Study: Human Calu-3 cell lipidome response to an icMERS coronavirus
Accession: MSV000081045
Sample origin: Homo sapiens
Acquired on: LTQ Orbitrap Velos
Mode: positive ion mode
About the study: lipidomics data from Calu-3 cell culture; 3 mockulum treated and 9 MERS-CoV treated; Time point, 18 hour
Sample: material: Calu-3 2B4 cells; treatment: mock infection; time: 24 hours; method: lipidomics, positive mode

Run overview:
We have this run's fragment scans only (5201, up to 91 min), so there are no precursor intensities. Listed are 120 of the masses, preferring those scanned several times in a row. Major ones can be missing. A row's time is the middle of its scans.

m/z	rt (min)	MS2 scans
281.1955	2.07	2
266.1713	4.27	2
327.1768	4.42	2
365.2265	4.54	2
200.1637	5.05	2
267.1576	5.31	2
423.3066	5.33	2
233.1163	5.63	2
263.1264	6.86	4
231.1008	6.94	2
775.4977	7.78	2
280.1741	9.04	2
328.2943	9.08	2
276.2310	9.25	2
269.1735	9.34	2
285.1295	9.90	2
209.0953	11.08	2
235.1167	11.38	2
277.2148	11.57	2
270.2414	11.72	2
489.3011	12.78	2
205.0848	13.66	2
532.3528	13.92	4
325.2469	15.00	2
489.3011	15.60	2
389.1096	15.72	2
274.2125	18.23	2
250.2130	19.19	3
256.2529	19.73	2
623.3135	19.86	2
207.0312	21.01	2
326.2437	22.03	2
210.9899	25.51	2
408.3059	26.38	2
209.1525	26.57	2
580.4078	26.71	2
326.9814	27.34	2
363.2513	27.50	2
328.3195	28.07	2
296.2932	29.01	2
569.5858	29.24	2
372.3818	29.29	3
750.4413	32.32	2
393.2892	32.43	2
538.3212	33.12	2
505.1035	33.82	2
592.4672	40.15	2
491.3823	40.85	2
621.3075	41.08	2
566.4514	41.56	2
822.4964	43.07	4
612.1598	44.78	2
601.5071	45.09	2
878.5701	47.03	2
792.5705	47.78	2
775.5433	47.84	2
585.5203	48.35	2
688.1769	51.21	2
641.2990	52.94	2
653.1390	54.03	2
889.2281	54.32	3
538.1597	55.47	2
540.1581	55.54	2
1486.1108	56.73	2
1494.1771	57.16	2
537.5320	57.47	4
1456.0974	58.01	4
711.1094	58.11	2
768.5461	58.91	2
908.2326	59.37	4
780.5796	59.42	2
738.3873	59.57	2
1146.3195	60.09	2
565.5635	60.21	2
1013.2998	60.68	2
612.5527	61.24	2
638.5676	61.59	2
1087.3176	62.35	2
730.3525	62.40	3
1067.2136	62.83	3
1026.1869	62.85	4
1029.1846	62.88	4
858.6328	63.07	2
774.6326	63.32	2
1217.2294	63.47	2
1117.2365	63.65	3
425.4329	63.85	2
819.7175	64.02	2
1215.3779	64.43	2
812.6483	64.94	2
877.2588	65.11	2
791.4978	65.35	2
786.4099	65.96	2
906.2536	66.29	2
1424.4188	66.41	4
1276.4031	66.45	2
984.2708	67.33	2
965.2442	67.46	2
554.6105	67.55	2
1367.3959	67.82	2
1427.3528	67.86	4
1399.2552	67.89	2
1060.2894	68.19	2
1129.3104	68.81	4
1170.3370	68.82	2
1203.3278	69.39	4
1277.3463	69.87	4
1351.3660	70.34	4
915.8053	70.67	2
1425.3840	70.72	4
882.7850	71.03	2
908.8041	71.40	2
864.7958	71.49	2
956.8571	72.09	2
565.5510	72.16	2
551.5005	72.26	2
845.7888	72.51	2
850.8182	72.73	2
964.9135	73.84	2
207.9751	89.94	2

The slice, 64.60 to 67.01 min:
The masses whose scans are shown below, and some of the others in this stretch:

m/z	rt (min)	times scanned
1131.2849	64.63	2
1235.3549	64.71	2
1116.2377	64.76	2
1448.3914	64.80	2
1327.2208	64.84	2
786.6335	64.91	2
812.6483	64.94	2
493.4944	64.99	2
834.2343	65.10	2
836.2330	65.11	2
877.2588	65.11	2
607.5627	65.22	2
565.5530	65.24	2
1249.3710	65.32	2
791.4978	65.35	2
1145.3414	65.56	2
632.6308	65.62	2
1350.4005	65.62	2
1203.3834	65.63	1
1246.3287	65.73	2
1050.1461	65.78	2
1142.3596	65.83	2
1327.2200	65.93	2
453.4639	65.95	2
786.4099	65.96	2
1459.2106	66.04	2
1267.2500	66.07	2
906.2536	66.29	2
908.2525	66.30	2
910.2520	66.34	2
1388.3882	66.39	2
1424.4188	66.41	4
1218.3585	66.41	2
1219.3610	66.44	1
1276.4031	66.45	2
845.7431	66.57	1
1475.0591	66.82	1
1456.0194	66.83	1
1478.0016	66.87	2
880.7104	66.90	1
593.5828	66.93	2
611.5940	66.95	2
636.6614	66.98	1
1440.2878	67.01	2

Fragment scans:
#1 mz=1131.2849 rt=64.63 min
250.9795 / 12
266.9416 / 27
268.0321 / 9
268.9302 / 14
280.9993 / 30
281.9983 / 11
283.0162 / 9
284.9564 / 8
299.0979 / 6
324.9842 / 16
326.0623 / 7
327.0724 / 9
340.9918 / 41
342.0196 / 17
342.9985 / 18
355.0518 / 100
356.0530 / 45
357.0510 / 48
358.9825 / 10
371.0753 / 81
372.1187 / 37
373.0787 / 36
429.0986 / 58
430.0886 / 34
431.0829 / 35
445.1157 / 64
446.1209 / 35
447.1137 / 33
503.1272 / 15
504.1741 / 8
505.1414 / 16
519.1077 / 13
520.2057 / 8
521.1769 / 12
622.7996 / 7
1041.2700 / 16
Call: Likely siloxane background ion. A better scan would help confirm this.

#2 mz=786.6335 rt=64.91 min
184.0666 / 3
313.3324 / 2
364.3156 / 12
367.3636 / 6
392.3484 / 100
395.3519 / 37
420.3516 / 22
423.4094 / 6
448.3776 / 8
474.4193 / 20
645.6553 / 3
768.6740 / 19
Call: Composition C45H89NO7P+; not identified further. A better scan would help confirm this.

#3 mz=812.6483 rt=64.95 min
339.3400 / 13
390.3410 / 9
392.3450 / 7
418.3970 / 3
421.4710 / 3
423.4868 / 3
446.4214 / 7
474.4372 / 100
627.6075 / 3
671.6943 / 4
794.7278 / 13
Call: Composition C47H91NO7P+; not identified further. A better scan would help confirm this.

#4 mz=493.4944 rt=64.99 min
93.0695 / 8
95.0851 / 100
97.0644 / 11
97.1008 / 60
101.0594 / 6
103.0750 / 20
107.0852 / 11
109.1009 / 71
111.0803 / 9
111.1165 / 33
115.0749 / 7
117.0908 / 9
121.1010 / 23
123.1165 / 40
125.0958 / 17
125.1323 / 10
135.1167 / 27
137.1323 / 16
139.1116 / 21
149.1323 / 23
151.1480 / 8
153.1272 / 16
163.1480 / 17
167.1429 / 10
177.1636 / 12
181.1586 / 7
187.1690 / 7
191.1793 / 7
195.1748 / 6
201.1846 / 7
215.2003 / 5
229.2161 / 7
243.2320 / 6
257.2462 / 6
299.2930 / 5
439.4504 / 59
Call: Tentative composition C33H65O2+. A better scan would help confirm this.
Assigned peaks: 439.4504: C29H59O2+ | 299.2930: C19H39O2+ | 257.2462: C16H33O2+ | 243.2320: C15H31O2+ | 229.2161: C14H29O2+ | 215.2003: C13H27O2+ | 201.1846: C12H25O2+ | 195.1748: C13H23O+ | 191.1793: C14H23+ | 187.1690: C11H23O2+ | 181.1586: C12H21O+ | 177.1636: C13H21+ | 167.1429: C11H19O+ | 163.1480: C12H19+ | 153.1272: C10H17O+ | 151.1480: C11H19+ | 149.1323: C11H17+ | 139.1116: C9H15O+ | 137.1323: C10H17+ | 135.1167: C10H15+ | 125.1323: C9H17+ | 125.0958: C8H13O+ | 123.1165: C9H15+ | 121.1010: C9H13+ | 117.0908: C6H13O2+ | 115.0749: C6H11O2+ | 111.1165: C8H15+ | 111.0803: C7H11O+ | 109.1009: C8H13+ | 107.0852: C8H11+ | 103.0750: C5H11O2+ | 101.0594: C5H9O2+ | 97.1008: C7H13+ | 97.0644: C6H9O+ | 95.0851: C7H11+ | 93.0695: C7H9+

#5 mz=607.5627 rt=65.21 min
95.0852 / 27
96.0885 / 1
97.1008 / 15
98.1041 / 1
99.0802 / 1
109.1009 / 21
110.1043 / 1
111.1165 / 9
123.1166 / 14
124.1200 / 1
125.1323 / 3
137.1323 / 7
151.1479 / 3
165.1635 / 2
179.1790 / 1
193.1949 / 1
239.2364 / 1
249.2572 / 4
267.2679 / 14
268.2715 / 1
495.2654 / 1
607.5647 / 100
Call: Composition C39H75O4+; not identified further. Likely class: Glycerolipids.
Assigned peaks: 607.5647: C39H75O4+ (precursor) | 267.2679: C18H35O+ | 249.2572: C18H33+ | 165.1635: C12H21+ | 151.1479: C11H19+ | 137.1323: C10H17+ | 125.1323: C9H17+ | 123.1166: C9H15+ | 111.1165: C8H15+ | 109.1009: C8H13+ | 97.1008: C7H13+ | 95.0852: C7H11+

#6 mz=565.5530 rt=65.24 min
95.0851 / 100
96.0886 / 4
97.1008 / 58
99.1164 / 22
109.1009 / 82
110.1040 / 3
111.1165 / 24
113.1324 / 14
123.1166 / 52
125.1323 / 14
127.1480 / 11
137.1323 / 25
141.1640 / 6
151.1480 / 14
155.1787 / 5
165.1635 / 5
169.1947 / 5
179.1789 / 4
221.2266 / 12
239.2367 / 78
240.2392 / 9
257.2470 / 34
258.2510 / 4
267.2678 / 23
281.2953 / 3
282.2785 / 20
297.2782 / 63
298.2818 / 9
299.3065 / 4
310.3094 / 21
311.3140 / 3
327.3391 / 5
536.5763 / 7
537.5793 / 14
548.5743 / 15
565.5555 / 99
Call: Candidate ion formulas, none certain: C37H73O3+, score 0.72. The first would be C37H72O3 as [M+H]+. Assuming C37H73O3+: fragments: 297.2782 C19H37O2+, 267.2678 C18H35O+, 257.2470 C16H33O2+, 239.2367 C16H31O+, 221.2266 C16H29+, 169.1947 C12H25+, 165.1635 C12H21+, 155.1787 C11H23+, 151.1480 C11H19+, 141.1640 C10H21+, 137.1323 C10H17+, 127.1480 C9H19+, 125.1323 C9H17+, 123.1166 C9H15+, 113.1324 C8H17+, 111.1165 C8H15+, 109.1009 C8H13+, 99.1164 C7H15+, 97.1008 C7H13+, 95.0851 C7H11+. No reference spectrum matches.

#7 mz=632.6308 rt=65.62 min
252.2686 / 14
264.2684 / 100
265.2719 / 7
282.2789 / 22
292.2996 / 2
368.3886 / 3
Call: Level 3: Cer 18:1;O2/24:0 | C42H83NO3 | [M+H-H2O]+.
Assigned peaks: 282.2789: C18H36NO+ | 264.2684: C18H34N+ | 252.2686: C17H34N+

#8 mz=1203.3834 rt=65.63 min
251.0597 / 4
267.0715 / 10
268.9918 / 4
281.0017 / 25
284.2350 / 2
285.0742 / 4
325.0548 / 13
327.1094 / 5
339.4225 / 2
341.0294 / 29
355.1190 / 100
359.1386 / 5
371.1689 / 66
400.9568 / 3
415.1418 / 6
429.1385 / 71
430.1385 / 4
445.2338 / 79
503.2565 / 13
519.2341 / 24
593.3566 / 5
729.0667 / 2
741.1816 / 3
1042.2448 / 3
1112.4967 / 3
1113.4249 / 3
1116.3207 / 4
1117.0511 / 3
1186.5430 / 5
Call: Tentative composition C58H68NaO26+.
Assigned peaks: 519.2341: C29H36NaO7+ | 445.2338: C27H34NaO4+ | 429.1385: C19H25O11+ | 415.1418: C13H28NaO13+ | 371.1689: C18H27O8+ | 359.1386: C25H20NaO+ | 355.1190: C11H24NaO11+ | 341.0294: C17H9O8+ | 325.0548: C14H13O9+ | 267.0715: C9H15O9+

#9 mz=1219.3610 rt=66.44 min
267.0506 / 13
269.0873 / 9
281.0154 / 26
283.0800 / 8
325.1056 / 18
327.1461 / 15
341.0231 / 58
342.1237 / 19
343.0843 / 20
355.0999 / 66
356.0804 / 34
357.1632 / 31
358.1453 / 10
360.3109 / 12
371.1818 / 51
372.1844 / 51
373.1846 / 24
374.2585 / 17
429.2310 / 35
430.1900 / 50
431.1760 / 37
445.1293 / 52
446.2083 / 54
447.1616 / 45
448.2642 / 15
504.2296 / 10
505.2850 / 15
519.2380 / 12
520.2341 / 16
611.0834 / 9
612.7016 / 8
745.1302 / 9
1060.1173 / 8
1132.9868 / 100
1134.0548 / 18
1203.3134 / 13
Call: Tentative composition C54H68NaO30+.
Assigned peaks: 447.1616: C21H28NaO9+ | 446.2083: C28H30O5+• | 430.1900: C29H27NaO2+• | 429.2310: C18H37O11+ | 373.1846: C18H29O8+ | 371.1818: C20H28NaO5+ | 357.1632: C28H21+ | 356.0804: C24H13NaO2+• | 355.0999: C14H20NaO9+ | 343.0843: C9H20NaO12+ | 342.1237: C23H18O3+• | 283.0800: C13H15O7+ | 269.0873: C9H17O9+ | 267.0506: C12H11O7+

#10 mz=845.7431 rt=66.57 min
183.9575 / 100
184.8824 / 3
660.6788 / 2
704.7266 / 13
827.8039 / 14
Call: Tentative composition C49H102N2O6P+. Some main peaks are unassigned, so the spectrum may be mixed.

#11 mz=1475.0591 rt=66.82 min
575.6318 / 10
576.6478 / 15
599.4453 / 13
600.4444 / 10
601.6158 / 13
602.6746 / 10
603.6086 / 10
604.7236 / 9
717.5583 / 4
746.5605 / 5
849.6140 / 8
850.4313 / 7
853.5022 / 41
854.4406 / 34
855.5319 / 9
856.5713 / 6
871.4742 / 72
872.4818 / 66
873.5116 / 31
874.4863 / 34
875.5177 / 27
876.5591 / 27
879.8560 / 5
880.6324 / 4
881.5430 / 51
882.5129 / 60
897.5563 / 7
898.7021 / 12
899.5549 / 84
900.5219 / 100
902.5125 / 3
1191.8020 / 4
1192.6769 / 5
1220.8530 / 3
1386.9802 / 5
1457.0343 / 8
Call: Tentative composition C81H152NO17P2+. What was isolated is the M+2 isotope of that ion.

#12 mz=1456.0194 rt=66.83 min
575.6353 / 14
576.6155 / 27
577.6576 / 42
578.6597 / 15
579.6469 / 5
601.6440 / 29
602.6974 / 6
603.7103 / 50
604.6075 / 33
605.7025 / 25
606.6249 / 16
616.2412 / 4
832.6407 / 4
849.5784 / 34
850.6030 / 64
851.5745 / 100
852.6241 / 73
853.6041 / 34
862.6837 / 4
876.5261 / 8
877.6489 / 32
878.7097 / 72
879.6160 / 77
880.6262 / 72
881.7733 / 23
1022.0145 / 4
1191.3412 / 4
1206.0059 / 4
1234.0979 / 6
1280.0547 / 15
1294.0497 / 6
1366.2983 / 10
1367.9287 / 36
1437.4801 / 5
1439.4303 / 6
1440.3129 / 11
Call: Tentative composition C81H149O17P2+. This ion alone may not settle the call. Some main peaks are unassigned, so the spectrum may be mixed.

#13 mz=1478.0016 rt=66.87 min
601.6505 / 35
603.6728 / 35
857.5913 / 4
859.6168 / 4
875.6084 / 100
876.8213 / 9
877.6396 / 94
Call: Tentative composition C81H148NaO17P2+. A better scan would help confirm this. Some main peaks are unassigned, so the spectrum may be mixed.

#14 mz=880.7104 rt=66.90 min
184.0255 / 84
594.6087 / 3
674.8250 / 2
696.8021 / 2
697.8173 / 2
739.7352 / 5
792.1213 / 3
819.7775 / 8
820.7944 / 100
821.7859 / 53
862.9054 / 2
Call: Tentative composition C52H99NO7P+. Some main peaks are unassigned, so the spectrum may be mixed.

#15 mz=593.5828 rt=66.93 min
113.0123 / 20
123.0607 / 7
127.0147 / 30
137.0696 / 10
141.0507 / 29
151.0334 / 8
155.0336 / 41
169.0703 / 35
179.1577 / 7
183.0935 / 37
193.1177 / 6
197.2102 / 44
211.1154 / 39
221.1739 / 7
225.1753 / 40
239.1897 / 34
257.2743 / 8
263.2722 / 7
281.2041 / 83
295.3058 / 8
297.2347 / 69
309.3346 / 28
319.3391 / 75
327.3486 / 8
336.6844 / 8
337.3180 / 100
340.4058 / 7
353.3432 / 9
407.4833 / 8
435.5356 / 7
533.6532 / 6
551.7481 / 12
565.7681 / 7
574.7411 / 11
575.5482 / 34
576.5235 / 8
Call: Tentative composition C39H77O3+. A better scan would help confirm this. Some main peaks are unassigned, so the spectrum may be mixed.

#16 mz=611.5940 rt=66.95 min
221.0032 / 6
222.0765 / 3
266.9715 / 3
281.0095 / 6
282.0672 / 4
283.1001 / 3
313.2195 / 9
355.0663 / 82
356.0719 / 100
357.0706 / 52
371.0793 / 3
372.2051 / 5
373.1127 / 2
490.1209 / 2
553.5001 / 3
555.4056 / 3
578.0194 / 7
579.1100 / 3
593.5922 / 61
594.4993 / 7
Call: Tentative composition C39H79O4+.

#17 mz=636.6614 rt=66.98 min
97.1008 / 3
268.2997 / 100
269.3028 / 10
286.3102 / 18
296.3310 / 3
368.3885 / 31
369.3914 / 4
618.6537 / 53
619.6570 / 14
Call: [M+H]+ of C42H85NO2; a weak lead is N-[(2S,3R)-3-hydroxyoctadecan-2-yl]tetracosanamide, CCCCCCCCCCCCCCCCCCCCCCCC(=O)NC(C)C(O)CCCCCCCCCCCCCCC or something close to it.
Assigned peaks: 618.6537: C42H84NO+ | 368.3885: C24H50NO+ | 286.3102: C18H40NO+ | 268.2997: C18H38N+

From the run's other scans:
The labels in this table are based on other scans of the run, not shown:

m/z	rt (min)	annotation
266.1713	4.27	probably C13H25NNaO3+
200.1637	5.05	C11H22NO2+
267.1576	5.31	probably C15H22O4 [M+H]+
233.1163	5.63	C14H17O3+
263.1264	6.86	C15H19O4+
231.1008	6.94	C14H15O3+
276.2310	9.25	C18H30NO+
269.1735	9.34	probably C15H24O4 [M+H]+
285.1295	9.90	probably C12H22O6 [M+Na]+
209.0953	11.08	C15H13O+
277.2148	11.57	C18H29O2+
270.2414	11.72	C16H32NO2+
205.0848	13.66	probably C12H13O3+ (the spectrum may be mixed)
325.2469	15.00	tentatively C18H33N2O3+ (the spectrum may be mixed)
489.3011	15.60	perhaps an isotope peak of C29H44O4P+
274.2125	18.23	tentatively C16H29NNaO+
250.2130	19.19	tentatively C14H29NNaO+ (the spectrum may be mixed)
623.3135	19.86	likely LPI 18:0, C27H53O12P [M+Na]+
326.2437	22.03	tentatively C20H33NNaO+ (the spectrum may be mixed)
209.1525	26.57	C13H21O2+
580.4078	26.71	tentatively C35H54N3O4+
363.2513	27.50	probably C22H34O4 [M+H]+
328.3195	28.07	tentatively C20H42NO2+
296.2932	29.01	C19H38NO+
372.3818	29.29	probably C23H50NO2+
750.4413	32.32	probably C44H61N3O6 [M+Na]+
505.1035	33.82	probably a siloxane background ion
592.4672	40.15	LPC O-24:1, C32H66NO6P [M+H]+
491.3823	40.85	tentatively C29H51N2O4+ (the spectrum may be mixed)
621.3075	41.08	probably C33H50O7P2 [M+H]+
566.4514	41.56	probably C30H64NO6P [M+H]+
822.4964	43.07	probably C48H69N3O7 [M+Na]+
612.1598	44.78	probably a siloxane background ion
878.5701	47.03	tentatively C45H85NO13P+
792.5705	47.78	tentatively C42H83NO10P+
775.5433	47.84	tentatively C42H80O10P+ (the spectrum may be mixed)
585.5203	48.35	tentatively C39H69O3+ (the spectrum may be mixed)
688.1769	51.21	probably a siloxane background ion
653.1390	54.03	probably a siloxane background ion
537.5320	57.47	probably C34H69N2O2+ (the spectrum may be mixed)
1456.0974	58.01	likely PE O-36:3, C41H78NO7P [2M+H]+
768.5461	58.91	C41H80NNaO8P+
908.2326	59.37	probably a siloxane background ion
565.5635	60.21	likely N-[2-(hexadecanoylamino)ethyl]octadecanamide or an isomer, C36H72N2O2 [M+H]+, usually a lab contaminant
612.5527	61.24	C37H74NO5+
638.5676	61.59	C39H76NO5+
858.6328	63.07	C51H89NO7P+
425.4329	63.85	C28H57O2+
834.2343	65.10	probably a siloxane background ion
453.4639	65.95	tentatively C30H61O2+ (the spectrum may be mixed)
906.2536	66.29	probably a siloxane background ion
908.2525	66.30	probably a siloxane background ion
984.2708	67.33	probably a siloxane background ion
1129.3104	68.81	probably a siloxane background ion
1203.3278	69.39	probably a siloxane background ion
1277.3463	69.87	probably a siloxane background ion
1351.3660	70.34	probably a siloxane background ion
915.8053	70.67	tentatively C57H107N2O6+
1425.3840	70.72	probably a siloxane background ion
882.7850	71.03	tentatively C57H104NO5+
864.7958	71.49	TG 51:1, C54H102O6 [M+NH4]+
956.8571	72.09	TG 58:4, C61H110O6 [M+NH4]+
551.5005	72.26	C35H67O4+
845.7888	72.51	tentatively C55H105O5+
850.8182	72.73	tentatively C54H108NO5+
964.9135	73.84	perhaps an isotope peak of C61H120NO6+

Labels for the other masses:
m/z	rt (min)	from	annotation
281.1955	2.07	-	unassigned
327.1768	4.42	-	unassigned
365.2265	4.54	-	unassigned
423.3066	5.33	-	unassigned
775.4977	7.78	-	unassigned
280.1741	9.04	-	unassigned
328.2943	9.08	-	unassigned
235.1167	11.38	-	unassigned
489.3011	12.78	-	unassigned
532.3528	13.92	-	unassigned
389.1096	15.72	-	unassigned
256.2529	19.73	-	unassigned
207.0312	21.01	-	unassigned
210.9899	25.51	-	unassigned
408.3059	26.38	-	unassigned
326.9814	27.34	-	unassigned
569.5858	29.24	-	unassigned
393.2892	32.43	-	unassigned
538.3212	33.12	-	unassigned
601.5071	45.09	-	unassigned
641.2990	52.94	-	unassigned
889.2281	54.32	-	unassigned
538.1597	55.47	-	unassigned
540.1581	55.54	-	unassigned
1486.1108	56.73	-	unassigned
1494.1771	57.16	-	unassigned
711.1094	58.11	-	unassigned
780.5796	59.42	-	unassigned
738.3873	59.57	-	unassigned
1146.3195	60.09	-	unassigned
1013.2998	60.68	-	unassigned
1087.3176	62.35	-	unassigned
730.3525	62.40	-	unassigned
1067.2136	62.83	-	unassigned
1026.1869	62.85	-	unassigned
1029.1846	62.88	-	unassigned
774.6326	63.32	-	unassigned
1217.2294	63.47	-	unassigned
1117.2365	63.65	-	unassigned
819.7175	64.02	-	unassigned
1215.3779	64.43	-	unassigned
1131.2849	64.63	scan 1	probably a siloxane background ion
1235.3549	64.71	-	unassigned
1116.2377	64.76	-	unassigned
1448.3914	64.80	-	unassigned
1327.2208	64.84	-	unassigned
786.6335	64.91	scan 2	probably C45H89NO7P+
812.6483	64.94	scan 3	probably C47H91NO7P+
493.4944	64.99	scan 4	tentatively C33H65O2+
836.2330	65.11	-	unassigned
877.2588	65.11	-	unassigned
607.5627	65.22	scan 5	C39H75O4+
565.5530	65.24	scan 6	unassigned
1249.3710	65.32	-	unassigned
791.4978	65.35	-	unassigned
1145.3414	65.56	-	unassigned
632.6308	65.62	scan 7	Cer 18:1;O2/24:0, C42H83NO3 [M+H-H2O]+
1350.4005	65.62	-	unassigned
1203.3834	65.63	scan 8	tentatively C58H68NaO26+
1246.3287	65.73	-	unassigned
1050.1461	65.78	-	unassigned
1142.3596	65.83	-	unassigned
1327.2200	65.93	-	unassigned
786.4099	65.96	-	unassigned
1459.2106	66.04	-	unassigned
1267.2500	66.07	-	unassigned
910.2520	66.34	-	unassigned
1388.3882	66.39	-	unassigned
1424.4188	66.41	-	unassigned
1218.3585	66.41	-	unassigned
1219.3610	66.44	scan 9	tentatively C54H68NaO30+
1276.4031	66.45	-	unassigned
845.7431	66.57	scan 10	tentatively C49H102N2O6P+ (the spectrum may be mixed)
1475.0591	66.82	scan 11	perhaps an isotope peak of C81H152NO17P2+
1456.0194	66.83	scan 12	tentatively C81H149O17P2+ (the spectrum may be mixed)
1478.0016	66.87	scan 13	tentatively C81H148NaO17P2+ (the spectrum may be mixed)
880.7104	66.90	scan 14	tentatively C52H99NO7P+ (the spectrum may be mixed)
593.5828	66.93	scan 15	tentatively C39H77O3+ (the spectrum may be mixed)
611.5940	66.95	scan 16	tentatively C39H79O4+
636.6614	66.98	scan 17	tentatively N-[(2S,3R)-3-hydroxyoctadecan-2-yl]tetracosanamide or an isomer, C42H85NO2 [M+H]+
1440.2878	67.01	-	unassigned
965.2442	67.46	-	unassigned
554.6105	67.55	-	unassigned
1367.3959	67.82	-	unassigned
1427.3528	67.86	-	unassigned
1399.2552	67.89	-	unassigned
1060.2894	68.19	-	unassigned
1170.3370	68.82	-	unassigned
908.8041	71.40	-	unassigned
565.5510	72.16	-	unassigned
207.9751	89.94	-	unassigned